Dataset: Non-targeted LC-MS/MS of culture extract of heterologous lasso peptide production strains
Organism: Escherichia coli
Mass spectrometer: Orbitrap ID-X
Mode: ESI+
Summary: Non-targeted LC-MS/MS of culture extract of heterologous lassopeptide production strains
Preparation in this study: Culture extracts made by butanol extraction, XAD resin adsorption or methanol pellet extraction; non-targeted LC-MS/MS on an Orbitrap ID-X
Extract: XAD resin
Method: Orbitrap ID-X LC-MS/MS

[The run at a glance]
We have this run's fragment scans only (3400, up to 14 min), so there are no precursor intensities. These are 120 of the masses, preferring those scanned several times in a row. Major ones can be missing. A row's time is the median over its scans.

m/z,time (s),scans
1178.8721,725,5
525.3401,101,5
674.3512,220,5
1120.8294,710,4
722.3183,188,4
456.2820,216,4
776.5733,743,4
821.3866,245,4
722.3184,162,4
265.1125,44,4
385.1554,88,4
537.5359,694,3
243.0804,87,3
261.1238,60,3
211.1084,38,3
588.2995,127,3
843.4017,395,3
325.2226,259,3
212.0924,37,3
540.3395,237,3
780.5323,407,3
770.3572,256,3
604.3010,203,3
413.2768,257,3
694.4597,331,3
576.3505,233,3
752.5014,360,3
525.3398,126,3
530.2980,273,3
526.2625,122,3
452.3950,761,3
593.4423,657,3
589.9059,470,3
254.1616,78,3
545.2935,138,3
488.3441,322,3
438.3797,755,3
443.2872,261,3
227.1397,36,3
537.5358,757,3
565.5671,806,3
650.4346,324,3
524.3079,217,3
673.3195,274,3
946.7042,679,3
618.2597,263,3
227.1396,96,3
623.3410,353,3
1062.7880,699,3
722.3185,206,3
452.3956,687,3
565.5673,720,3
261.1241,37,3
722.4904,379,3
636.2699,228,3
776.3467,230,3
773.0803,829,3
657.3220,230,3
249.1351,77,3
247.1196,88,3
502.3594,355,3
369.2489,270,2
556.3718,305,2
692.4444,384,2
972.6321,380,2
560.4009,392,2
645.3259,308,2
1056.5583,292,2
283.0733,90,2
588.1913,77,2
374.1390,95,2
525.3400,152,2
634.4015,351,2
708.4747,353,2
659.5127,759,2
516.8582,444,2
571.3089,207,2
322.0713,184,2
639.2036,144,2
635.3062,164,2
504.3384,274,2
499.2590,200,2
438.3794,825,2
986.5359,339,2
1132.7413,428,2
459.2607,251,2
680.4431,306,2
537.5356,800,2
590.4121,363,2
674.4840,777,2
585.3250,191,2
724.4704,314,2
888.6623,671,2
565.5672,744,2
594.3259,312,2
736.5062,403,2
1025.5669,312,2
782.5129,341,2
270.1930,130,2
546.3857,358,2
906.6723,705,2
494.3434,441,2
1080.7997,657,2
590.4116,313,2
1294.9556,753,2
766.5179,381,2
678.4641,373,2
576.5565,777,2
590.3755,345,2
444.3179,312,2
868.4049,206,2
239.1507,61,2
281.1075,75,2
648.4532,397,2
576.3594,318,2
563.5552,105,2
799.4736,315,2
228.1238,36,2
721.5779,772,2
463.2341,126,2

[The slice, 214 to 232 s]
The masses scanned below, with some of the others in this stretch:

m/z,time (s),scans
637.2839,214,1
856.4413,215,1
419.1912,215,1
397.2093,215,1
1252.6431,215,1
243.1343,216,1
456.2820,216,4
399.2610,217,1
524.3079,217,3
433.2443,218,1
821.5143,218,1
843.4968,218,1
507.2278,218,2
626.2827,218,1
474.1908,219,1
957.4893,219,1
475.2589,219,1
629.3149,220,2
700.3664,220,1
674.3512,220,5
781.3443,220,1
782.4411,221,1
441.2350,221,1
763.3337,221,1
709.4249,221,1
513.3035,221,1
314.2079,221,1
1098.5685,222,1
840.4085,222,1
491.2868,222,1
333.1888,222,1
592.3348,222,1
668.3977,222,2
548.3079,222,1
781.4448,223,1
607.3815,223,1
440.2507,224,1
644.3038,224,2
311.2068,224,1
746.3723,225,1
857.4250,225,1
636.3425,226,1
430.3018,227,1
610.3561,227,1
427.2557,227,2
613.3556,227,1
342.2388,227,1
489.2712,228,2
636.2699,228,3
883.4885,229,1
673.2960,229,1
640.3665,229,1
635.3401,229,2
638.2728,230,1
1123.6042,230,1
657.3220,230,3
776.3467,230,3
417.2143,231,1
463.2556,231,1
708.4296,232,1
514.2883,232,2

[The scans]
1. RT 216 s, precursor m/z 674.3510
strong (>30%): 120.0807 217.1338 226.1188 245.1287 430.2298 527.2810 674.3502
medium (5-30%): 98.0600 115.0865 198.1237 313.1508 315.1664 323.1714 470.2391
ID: [M+H]+ of C32H47N7O9; probably CC(C)C(NC(=O)C(CO)NC(=O)C(CCC(N)=O)NC(=O)C1CCCN1C(=O)C1CCCN1C(=O)C(N)Cc1ccccc1)C(=O)O or a near isomer. Confidence 0.74. Class: Polypeptides.
Annotated peaks: 674.3502 C32H48N7O9+ (precursor); 527.2810 C23H39N6O8+; 430.2298 C18H32N5O7+; 245.1287 C14H17N2O2+; 226.1188 C10H16N3O3+; 217.1338 C13H17N2O+; 198.1237 C9H16N3O2+; 120.0807 C8H10N+; 115.0865 C5H11N2O+; 98.0600 C5H8NO+

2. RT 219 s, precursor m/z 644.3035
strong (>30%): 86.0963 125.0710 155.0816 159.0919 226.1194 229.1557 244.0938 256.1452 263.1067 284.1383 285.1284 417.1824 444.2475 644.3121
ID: C30H42N7O9+; most likely C30H41N7O9 as [M+H]+. No structure assigned. A better scan would help confirm this. Confidence 0.76.
Ranked candidates for C30H41N7O9 [M+H]+: CC(C)C(NC(=O)C(CCC(N)=O)NC(=O)C(CC(=O)O)NC(=O)C(Cc1c[nH]c2ccccc12)NC(=O)C1CCCN1)C(=O)O (in silico) (0.15); none of these (0.85)
Annotated peaks: 417.1824 C25H25N2O4+; 263.1067 C18H15O2+; 256.1452 C15H18N3O+; 229.1557 C11H21N2O3+; 226.1194 C10H16N3O3+; 159.0919 C10H11N2+; 155.0816 C7H11N2O2+; 125.0710 C6H9N2O+; 86.0963 C5H12N+

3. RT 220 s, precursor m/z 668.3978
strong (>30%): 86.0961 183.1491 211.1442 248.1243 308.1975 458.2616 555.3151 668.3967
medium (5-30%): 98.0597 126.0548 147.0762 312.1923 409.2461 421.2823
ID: Tentatively CCC(C)C(N)C(=O)N1CCCC1C(=O)N1CCCC1C(=O)NC(CC(C)C)C(=O)NC(C(=O)NC(CCC(N)=O)C(=O)O)C(C)O or a related isomer (C31H53N7O9, [M+H]+). Confidence 0.52. Class: Polypeptides.
Ranked candidates for C31H53N7O9 [M+H]+: CCC(C)C(N)C(=O)N1CCCC1C(=O)N1CCCC1C(=O)NC(CC(C)C)C(=O)NC(C(=O)NC(CCC(N)=O)C(=O)O)C(C)O (0.24); none of these (0.76)
Annotated peaks: 668.3967 C31H54N7O9+ (precursor); 555.3151 C25H43N6O8+; 458.2616 C20H36N5O7+; 421.2823 C22H37N4O4+; 308.1975 C16H26N3O3+; 248.1243 C9H18N3O5+; 211.1442 C11H19N2O2+; 183.1491 C10H19N2O+; 147.0762 C5H11N2O3+; 126.0548 C6H8NO2+; 98.0597 C5H8NO+; 86.0961 C5H12N+

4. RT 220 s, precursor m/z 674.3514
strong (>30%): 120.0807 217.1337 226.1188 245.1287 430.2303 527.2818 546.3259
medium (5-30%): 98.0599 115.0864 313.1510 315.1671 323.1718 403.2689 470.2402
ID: [M+H]+ of C32H47N7O9; probably CC(C)C(NC(=O)C(CO)NC(=O)C(CCC(N)=O)NC(=O)C1CCCN1C(=O)C1CCCN1C(=O)C(N)Cc1ccccc1)C(=O)O or a near isomer. Confidence 0.74. Class: Polypeptides.
Annotated peaks: 527.2818 C23H39N6O8+; 430.2303 C18H32N5O7+; 323.1718 C15H23N4O4+; 315.1671 C13H23N4O5+; 313.1510 C13H21N4O5+; 245.1287 C14H17N2O2+; 226.1188 C10H16N3O3+; 217.1337 C13H17N2O+; 120.0807 C8H10N+; 115.0864 C5H11N2O+; 98.0599 C5H8NO+

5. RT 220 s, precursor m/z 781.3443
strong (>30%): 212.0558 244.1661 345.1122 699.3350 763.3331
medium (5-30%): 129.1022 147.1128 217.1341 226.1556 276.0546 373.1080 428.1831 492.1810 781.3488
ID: Neutral losses: H2O to 763.3331. Low-mass fragments fit 147.1128 C6H15N2O2+, 129.1022 C6H13N2O+.

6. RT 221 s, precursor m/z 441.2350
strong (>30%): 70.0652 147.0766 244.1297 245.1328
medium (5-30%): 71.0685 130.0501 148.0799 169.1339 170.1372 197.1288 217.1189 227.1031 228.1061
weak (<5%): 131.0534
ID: Low-mass fragments fit 169.1339 C9H17N2O+, 147.0766 C5H11N2O3+, 130.0501 C5H8NO3+, 70.0652 C4H8N+. Commonly read as 70.0652 (proline immonium), though other structures fit. Formula candidates: C20H33N4O7+ 0.24.

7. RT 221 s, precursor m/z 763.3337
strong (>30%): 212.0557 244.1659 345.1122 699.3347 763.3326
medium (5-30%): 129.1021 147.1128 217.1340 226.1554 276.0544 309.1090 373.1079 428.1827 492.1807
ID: Ion formula probably C35H51N6O11S+. Confidence 0.67.
Annotated peaks: 763.3326 C35H51N6O11S+ (precursor); 699.3347 C34H47N6O10+ (CH4OS lost); 492.1807 C23H30N3O7S+; 244.1659 C11H22N3O3+; 226.1554 C11H20N3O2+; 217.1340 C13H17N2O+; 212.0557 C9H10NO5+; 147.1128 C6H15N2O2+; 129.1021 C6H13N2O+

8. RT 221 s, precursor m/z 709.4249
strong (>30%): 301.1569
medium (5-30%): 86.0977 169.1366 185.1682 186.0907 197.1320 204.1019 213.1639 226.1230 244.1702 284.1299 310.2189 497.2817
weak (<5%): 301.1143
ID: C33H57N8O9+; most likely C33H56N8O9 as [M+H]+. No structure assigned. Confidence 0.92.
Annotated peaks: 497.2817 C21H37N8O6+; 310.2189 C10H28N7O4+; 301.1143 C11H17N4O6+; 284.1299 C20H16N2+•; 244.1702 C16H22NO+; 226.1230 C15H16NO+; 213.1639 C16H21+; 204.1019 C12H14NO2+; 197.1320 C15H17+; 186.0907 C12H12NO+

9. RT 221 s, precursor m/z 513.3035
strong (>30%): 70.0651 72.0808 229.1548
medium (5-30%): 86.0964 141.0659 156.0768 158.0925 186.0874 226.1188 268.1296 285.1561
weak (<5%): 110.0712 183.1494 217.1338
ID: Ion formula probably C23H41N6O7+. Confidence 0.59.
Annotated peaks: 285.1561 C12H21N4O4+; 268.1296 C12H18N3O4+; 229.1548 C11H21N2O3+; 226.1188 C10H16N3O3+; 186.0874 C7H12N3O3+; 158.0925 C6H12N3O2+; 156.0768 C6H10N3O2+; 141.0659 C6H9N2O2+; 110.0712 C5H8N3+; 86.0964 C5H12N+; 72.0808 C4H10N+; 70.0651 C4H8N+

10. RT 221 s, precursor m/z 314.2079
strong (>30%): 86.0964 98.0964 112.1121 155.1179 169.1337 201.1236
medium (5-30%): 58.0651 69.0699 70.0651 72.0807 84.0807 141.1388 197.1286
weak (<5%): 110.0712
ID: C15H28N3O4+; most likely C15H27N3O4 as [M+H]+. No structure assigned. Confidence 0.77. Class: Carboxylic acids and derivatives.
Annotated peaks: 201.1236 C9H17N2O3+; 197.1286 C10H17N2O2+; 169.1337 C9H17N2O+; 155.1179 C8H15N2O+; 141.1388 C8H17N2+; 112.1121 C7H14N+; 98.0964 C6H12N+; 86.0964 C5H12N+; 84.0807 C5H10N+; 72.0807 C4H10N+; 70.0651 C4H8N+; 69.0699 C5H9+; 58.0651 C3H8N+

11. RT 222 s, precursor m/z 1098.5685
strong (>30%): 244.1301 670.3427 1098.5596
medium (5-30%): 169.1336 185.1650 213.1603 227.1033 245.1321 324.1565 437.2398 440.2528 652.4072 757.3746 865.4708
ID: Low-mass fragments fit 169.1336 C9H17N2O+.

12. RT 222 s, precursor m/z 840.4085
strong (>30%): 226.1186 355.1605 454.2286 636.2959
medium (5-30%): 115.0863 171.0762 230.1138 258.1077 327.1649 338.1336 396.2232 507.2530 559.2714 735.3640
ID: Ion formula probably C34H59N9NaO14+. Another ion of the same compound would help confirm this. Confidence 0.54.
Annotated peaks: 735.3640 C31H52N8NaO11+; 230.1138 C9H16N3O4+; 226.1186 C10H16N3O3+; 171.0762 C7H11N2O3+; 115.0863 C5H11N2O+

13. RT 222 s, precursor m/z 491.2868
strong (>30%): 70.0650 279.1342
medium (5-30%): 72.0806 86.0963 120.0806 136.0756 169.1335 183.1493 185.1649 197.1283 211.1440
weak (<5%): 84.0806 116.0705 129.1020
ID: C25H39N4O6+; most likely C25H38N4O6 as [M+H]+. No structure assigned. Confidence 0.96.
Ranked candidates for C25H38N4O6 [M+H]+: CCC(C)C(N)C(=O)NC(C(=O)N1CCCC1C(=O)NC(Cc1ccc(O)cc1)C(=O)O)C(C)C (in silico) (0.08); CCC(C)C(NC(=O)C(N)C(C)C)C(=O)N1CCCC1C(=O)NC(Cc1ccc(O)cc1)C(=O)O (in silico) (0.03); none of these (0.89)
Annotated peaks: 279.1342 C14H19N2O4+; 211.1440 C11H19N2O2+; 197.1283 C10H17N2O2+; 185.1649 C10H21N2O+; 183.1493 C10H19N2O+; 169.1335 C9H17N2O+; 136.0756 C8H10NO+; 120.0806 C8H10N+; 116.0705 C5H10NO2+; 86.0963 C5H12N+; 84.0806 C5H10N+; 72.0806 C4H10N+; 70.0650 C4H8N+

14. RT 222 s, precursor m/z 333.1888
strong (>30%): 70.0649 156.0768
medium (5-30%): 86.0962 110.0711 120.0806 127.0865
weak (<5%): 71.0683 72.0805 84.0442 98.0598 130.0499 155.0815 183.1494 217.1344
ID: Low-mass fragments fit 156.0768 C6H10N3O2+, 127.0865 C6H11N2O+, 120.0806 C8H10N+, 110.0711 C5H8N3+, 86.0962 C5H12N+, 70.0649 C4H8N+. Commonly read as 110.0711 (histidine immonium), 70.0649 (proline immonium), though other structures fit. Formula candidates: C12H25N6O5+ 0.16.

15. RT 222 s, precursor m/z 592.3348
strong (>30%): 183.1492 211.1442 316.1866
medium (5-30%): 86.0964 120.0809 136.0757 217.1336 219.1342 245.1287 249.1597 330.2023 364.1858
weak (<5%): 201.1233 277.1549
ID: C29H46N5O8+; most likely C29H45N5O8 as [M+H]+. No structure assigned. A better scan would help confirm this. Confidence 0.89.
Annotated peaks: 364.1858 C18H26N3O5+; 330.2023 C15H28N3O5+; 316.1866 C14H26N3O5+; 249.1597 C14H21N2O2+; 245.1287 C14H17N2O2+; 219.1342 C9H19N2O4+; 217.1336 C13H17N2O+; 211.1442 C11H19N2O2+; 183.1492 C10H19N2O+; 136.0757 C8H10NO+; 120.0809 C8H10N+; 86.0964 C5H12N+

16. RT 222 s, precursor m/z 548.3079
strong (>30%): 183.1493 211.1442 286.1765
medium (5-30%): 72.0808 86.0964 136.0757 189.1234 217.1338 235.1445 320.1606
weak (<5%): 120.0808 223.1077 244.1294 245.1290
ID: C27H42N5O7+; most likely C27H41N5O7 as [M+H]+. No structure assigned. Confidence 0.99. Class: Polypeptides.
Ranked candidates for C27H41N5O7 [M+H]+: CC(C)CC(NC(=O)C1CCCN1C(=O)C(NC(=O)C(N)Cc1ccc(O)cc1)C(C)C)C(=O)NCC(=O)O (in silico) (0.06); CCC(C)C(NC(=O)C1CCCN1C(=O)C(NC(=O)C(N)Cc1ccc(O)cc1)C(C)C)C(=O)NCC(=O)O (in silico) (0.05); none of these (0.89)
Annotated peaks: 320.1606 C16H22N3O4+; 286.1765 C13H24N3O4+; 244.1294 C10H18N3O4+; 235.1445 C13H19N2O2+; 217.1338 C13H17N2O+; 211.1442 C11H19N2O2+; 189.1234 C8H17N2O3+; 183.1493 C10H19N2O+; 136.0757 C8H10NO+; 86.0964 C5H12N+; 72.0808 C4H10N+

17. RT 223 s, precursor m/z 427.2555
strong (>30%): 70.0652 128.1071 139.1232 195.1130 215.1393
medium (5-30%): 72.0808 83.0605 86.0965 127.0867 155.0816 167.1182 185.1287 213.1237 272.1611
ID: C20H35N4O6+; most likely C20H34N4O6 as [M+H]+. No structure assigned. Confidence 0.88. Class: Polypeptides.
Ranked candidates for C20H34N4O6 [M+H]+: CC(=O)NC(CC(C)C)C(=O)NCC(=O)N1CCCC1C(=O)NC(C(=O)O)C(C)C (in silico) (0.12); none of these (0.88)
Annotated peaks: 272.1611 C12H22N3O4+; 215.1393 C10H19N2O3+; 213.1237 C10H17N2O3+; 195.1130 C10H15N2O2+; 185.1287 C9H17N2O2+; 167.1182 C9H15N2O+; 155.0816 C7H11N2O2+; 139.1232 C8H15N2+; 128.1071 C7H14NO+; 127.0867 C6H11N2O+; 86.0965 C5H12N+; 83.0605 C4H7N2+; 72.0808 C4H10N+; 70.0652 C4H8N+

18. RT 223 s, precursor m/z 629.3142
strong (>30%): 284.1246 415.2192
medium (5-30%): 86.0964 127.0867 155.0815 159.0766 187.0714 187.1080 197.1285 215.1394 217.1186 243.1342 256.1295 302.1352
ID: C27H45N6O11+; most likely C27H44N6O11 as [M+H]+. No structure assigned. Confidence 0.93.
Annotated peaks: 302.1352 C12H20N3O6+; 284.1246 C12H18N3O5+; 256.1295 C11H18N3O4+; 243.1342 C11H19N2O4+; 217.1186 C9H17N2O4+; 215.1394 C10H19N2O3+; 197.1285 C10H17N2O2+; 187.1080 C8H15N2O3+; 187.0714 C7H11N2O4+; 159.0766 C6H11N2O3+; 155.0815 C7H11N2O2+; 127.0867 C6H11N2O+; 86.0964 C5H12N+

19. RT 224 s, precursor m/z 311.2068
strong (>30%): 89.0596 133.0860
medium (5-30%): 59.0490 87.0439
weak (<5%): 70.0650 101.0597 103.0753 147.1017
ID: C14H31O7+; most likely C14H30O7 as [M+H]+. No structure assigned. Confidence 0.99.
Ranked candidates for C14H30O7 [M+H]+: CC(O)COC(C)COCCOCCOCCOCCO (in silico) (0.08); CC(CO)OCC(C)OCCOCCOCCOCCO (in silico) (0.07); CC(O)COCCOCCOCCOCCOCC(C)O (in silico) (0.03); none of these (0.82)
Annotated peaks: 89.0596 C4H9O2+; 87.0439 C4H7O2+; 59.0490 C3H7O+

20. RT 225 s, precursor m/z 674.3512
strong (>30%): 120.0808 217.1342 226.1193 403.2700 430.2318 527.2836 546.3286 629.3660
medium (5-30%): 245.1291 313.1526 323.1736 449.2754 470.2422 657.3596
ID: [M+H]+ of C32H47N7O9; probably CC(C)C(NC(=O)C(CO)NC(=O)C(CCC(N)=O)NC(=O)C1CCCN1C(=O)C1CCCN1C(=O)C(N)Cc1ccccc1)C(=O)O or a near isomer. Confidence 0.75. Class: Polypeptides.
Annotated peaks: 546.3286 C28H44N5O6+; 527.2836 C23H39N6O8+; 245.1291 C14H17N2O2+; 226.1193 C10H16N3O3+; 217.1342 C13H17N2O+; 120.0808 C8H10N+

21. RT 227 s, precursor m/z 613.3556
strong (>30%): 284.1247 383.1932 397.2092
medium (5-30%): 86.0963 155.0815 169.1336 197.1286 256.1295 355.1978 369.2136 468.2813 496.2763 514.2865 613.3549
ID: C28H49N6O9+; most likely C28H48N6O9 as [M+H]+. No structure assigned. Confidence 0.92.
Annotated peaks: 613.3549 C28H49N6O9+ (precursor); 514.2865 C23H40N5O8+ (C5H9NO lost); 496.2763 C23H38N5O7+; 468.2813 C22H38N5O6+; 397.2092 C18H29N4O6+; 383.1932 C17H27N4O6+; 284.1247 C12H18N3O5+; 256.1295 C11H18N3O4+; 197.1286 C10H17N2O2+; 169.1336 C9H17N2O+; 155.0815 C7H11N2O2+; 86.0963 C5H12N+

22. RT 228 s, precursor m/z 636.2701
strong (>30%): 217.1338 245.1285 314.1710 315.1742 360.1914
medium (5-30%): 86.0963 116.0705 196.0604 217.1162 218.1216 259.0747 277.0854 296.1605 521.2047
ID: C29H42N5O9S+; most likely C29H41N5O9S as [M+H]+. No structure assigned. Confidence 0.86.
Annotated peaks: 314.1710 C14H24N3O5+; 296.1605 C14H22N3O4+; 245.1285 C14H17N2O2+; 218.1216 C10H20NO2S+; 217.1338 C13H17N2O+; 196.0604 C9H10NO4+; 116.0705 C5H10NO2+; 86.0963 C5H12N+

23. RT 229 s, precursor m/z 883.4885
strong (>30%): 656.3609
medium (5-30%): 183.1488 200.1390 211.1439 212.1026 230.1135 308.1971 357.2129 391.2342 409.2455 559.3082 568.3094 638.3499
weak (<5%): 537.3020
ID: C39H67N10O13+; most likely C39H66N10O13 as [M+H]+. No structure assigned. Confidence 0.93. Class: Polypeptides.
Annotated peaks: 656.3609 C29H50N7O10+; 308.1971 C16H26N3O3+; 230.1135 C9H16N3O4+; 212.1026 C9H14N3O3+; 211.1439 C11H19N2O2+; 200.1390 C9H18N3O2+; 183.1488 C10H19N2O+

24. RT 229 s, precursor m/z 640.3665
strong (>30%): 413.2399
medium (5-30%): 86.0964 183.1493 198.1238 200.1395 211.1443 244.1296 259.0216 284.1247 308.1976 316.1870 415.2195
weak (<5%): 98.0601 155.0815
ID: C29H50N7O9+; most likely C29H49N7O9 as [M+H]+. No structure assigned. Confidence 0.96. Class: Polypeptides.
Annotated peaks: 415.2195 C18H31N4O7+; 413.2399 C19H33N4O6+; 308.1976 C16H26N3O3+; 211.1443 C11H19N2O2+; 200.1395 C9H18N3O2+; 198.1238 C9H16N3O2+; 183.1493 C10H19N2O+; 155.0815 C7H11N2O2+; 98.0601 C5H8NO+; 86.0964 C5H12N+

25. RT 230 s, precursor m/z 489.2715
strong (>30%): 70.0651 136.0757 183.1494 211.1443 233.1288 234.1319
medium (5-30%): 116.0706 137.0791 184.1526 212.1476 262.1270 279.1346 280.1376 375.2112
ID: Tentatively CC(C)CC(N)C(=O)N1CCCC1C(=O)NC(Cc1ccc(O)cc1)C(=O)N1CCCC1C(=O)O or a related isomer (C25H36N4O6, [M+H]+). Confidence 0.52. Class: Polypeptides.
Annotated peaks: 279.1346 C14H19N2O4+; 233.1288 C13H17N2O2+; 211.1443 C11H19N2O2+; 183.1494 C10H19N2O+; 136.0757 C8H10NO+; 116.0706 C5H10NO2+; 70.0651 C4H8N+

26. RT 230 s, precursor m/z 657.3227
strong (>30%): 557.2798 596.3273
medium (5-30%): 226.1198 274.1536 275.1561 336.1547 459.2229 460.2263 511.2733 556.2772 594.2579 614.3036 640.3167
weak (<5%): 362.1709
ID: Comes out with scan 21, and the two masses fit one molecule, C28H48N6O9, as [M+H]+ there and [M+2Na-H]+ here. Without that clue: C30H46N6NaO9+; most likely C30H46N6O9 as [M+Na]+. No structure assigned. A better scan would help confirm this. Confidence 0.89.
Ranked candidates for C30H46N6O9 [M+Na]+: CC(C)CC(NC(=O)C1CCCN1C(=O)C1CCC(=O)N1)C(=O)N1CCCC1C(=O)N1CCCC1C(=O)NC(C(=O)O)C(C)O (in silico) (0.10); CCC(C)C(NC(=O)C1CCCN1C(=O)C1CCC(=O)N1)C(=O)N1CCCC1C(=O)N1CCCC1C(=O)NC(C(=O)O)C(C)O (in silico) (0.06); none of these (0.84)
Annotated peaks: 640.3167 C30H45N6NaO8+•; 557.2798 C26H40N5NaO7+•; 556.2772 C28H38N5O7+; 511.2733 C22H40N4NaO8+; 460.2263 C18H35N3NaO9+; 362.1709 C18H24N3O5+; 274.1536 C13H21N3NaO2+

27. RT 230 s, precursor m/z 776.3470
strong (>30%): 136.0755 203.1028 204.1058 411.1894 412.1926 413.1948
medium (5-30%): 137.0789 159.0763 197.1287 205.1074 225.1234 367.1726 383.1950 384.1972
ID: C35H50N7O13+; most likely C35H49N7O13 as [M+H]+. No structure assigned. Confidence 0.87.
Annotated peaks: 225.1234 C11H17N2O3+; 203.1028 C8H15N2O4+; 197.1287 C10H17N2O2+; 159.0763 C6H11N2O3+; 136.0755 C8H10NO+

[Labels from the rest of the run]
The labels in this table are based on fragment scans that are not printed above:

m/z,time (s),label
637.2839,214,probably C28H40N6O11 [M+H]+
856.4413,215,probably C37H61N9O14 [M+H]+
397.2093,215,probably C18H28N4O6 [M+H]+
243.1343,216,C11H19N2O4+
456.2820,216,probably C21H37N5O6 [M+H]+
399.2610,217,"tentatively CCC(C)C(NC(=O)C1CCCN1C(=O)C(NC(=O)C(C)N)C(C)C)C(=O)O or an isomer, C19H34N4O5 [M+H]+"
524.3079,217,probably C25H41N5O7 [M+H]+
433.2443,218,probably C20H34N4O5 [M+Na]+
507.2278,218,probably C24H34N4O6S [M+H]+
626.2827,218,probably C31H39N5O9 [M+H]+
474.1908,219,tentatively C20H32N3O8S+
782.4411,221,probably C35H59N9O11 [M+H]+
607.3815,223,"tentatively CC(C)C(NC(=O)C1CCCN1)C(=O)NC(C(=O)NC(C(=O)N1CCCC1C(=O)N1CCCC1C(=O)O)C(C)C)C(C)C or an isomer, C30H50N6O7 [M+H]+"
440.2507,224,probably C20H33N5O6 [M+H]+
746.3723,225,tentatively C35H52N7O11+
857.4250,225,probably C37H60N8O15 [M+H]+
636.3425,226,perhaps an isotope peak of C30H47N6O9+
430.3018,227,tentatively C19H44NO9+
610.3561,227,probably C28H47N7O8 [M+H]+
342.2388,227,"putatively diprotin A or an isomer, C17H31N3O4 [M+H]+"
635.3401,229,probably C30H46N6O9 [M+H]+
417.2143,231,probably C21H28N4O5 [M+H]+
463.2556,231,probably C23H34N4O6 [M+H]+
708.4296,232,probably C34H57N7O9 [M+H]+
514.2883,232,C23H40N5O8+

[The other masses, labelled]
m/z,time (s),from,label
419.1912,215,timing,probably [M+Na]+ of the molecule that gives 397.2093 (C18H28N4O6)
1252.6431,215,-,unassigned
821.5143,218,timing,probably [2M+H]+ of the molecule that gives 433.2443 (C20H34N4O5)
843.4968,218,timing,probably [2M+Na]+ of the molecule that gives 433.2443 (C20H34N4O5)
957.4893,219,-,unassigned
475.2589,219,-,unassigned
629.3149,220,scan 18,probably C27H44N6O11 [M+H]+
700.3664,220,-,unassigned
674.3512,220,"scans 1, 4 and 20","likely CC(C)C(NC(=O)C(CO)NC(=O)C(CCC(N)=O)NC(=O)C1CCCN1C(=O)C1CCCN1C(=O)C(N)Cc1ccccc1)C(=O)O or an isomer, C32H47N7O9 [M+H]+"
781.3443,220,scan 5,unassigned
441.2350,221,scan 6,unassigned
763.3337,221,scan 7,tentatively C35H51N6O11S+
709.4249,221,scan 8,probably C33H56N8O9 [M+H]+
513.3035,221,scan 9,tentatively C23H41N6O7+
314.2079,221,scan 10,probably C15H27N3O4 [M+H]+
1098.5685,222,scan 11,unassigned
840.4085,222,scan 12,tentatively C34H59N9NaO14+
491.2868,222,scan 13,probably C25H38N4O6 [M+H]+
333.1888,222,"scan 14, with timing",probably [M+Na]+ of the molecule that gives 311.2068 (C14H30O7)
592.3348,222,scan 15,probably C29H45N5O8 [M+H]+
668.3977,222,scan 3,"tentatively CCC(C)C(N)C(=O)N1CCCC1C(=O)N1CCCC1C(=O)NC(CC(C)C)C(=O)NC(C(=O)NC(CCC(N)=O)C(=O)O)C(C)O or an isomer, C31H53N7O9 [M+H]+"
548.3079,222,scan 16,probably C27H41N5O7 [M+H]+
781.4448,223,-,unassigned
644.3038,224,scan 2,probably C30H41N7O9 [M+H]+
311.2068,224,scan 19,probably C14H30O7 [M+H]+
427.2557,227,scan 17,probably C20H34N4O6 [M+H]+
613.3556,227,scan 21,probably C28H48N6O9 [M+H]+
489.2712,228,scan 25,"tentatively CC(C)CC(N)C(=O)N1CCCC1C(=O)NC(Cc1ccc(O)cc1)C(=O)N1CCCC1C(=O)O or an isomer, C25H36N4O6 [M+H]+"
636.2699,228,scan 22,probably C29H41N5O9S [M+H]+
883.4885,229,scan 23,probably C39H66N10O13 [M+H]+
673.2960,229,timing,probably [M+K]+ of the molecule that gives 635.3401 (C30H46N6O9)
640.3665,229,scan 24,probably C29H49N7O9 [M+H]+
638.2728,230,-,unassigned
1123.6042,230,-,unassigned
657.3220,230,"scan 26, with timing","probably C30H46N6O9 [M+Na]+, though it may just be [M+2Na-H]+ of the molecule that gives 613.3556 (C28H48N6O9)"
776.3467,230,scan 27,probably C35H49N7O13 [M+H]+

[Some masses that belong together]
- At 215 s, 2 masses probably come from one molecule, C18H28N4O6: 397.2093 [M+H]+ and 419.1912 [M+Na]+.
- At 218 s, 3 masses probably come from one molecule, C20H34N4O5: 433.2443 [M+Na]+, 821.5143 [2M+H]+ and 843.4968 [2M+Na]+.
- At 224 s, 2 masses probably come from one molecule, C14H30O7: 311.2068 [M+H]+ and 333.1888 [M+Na]+.
- At 229 s, 2 masses probably come from one molecule, C30H46N6O9: 635.3401 [M+H]+ and 673.2960 [M+K]+.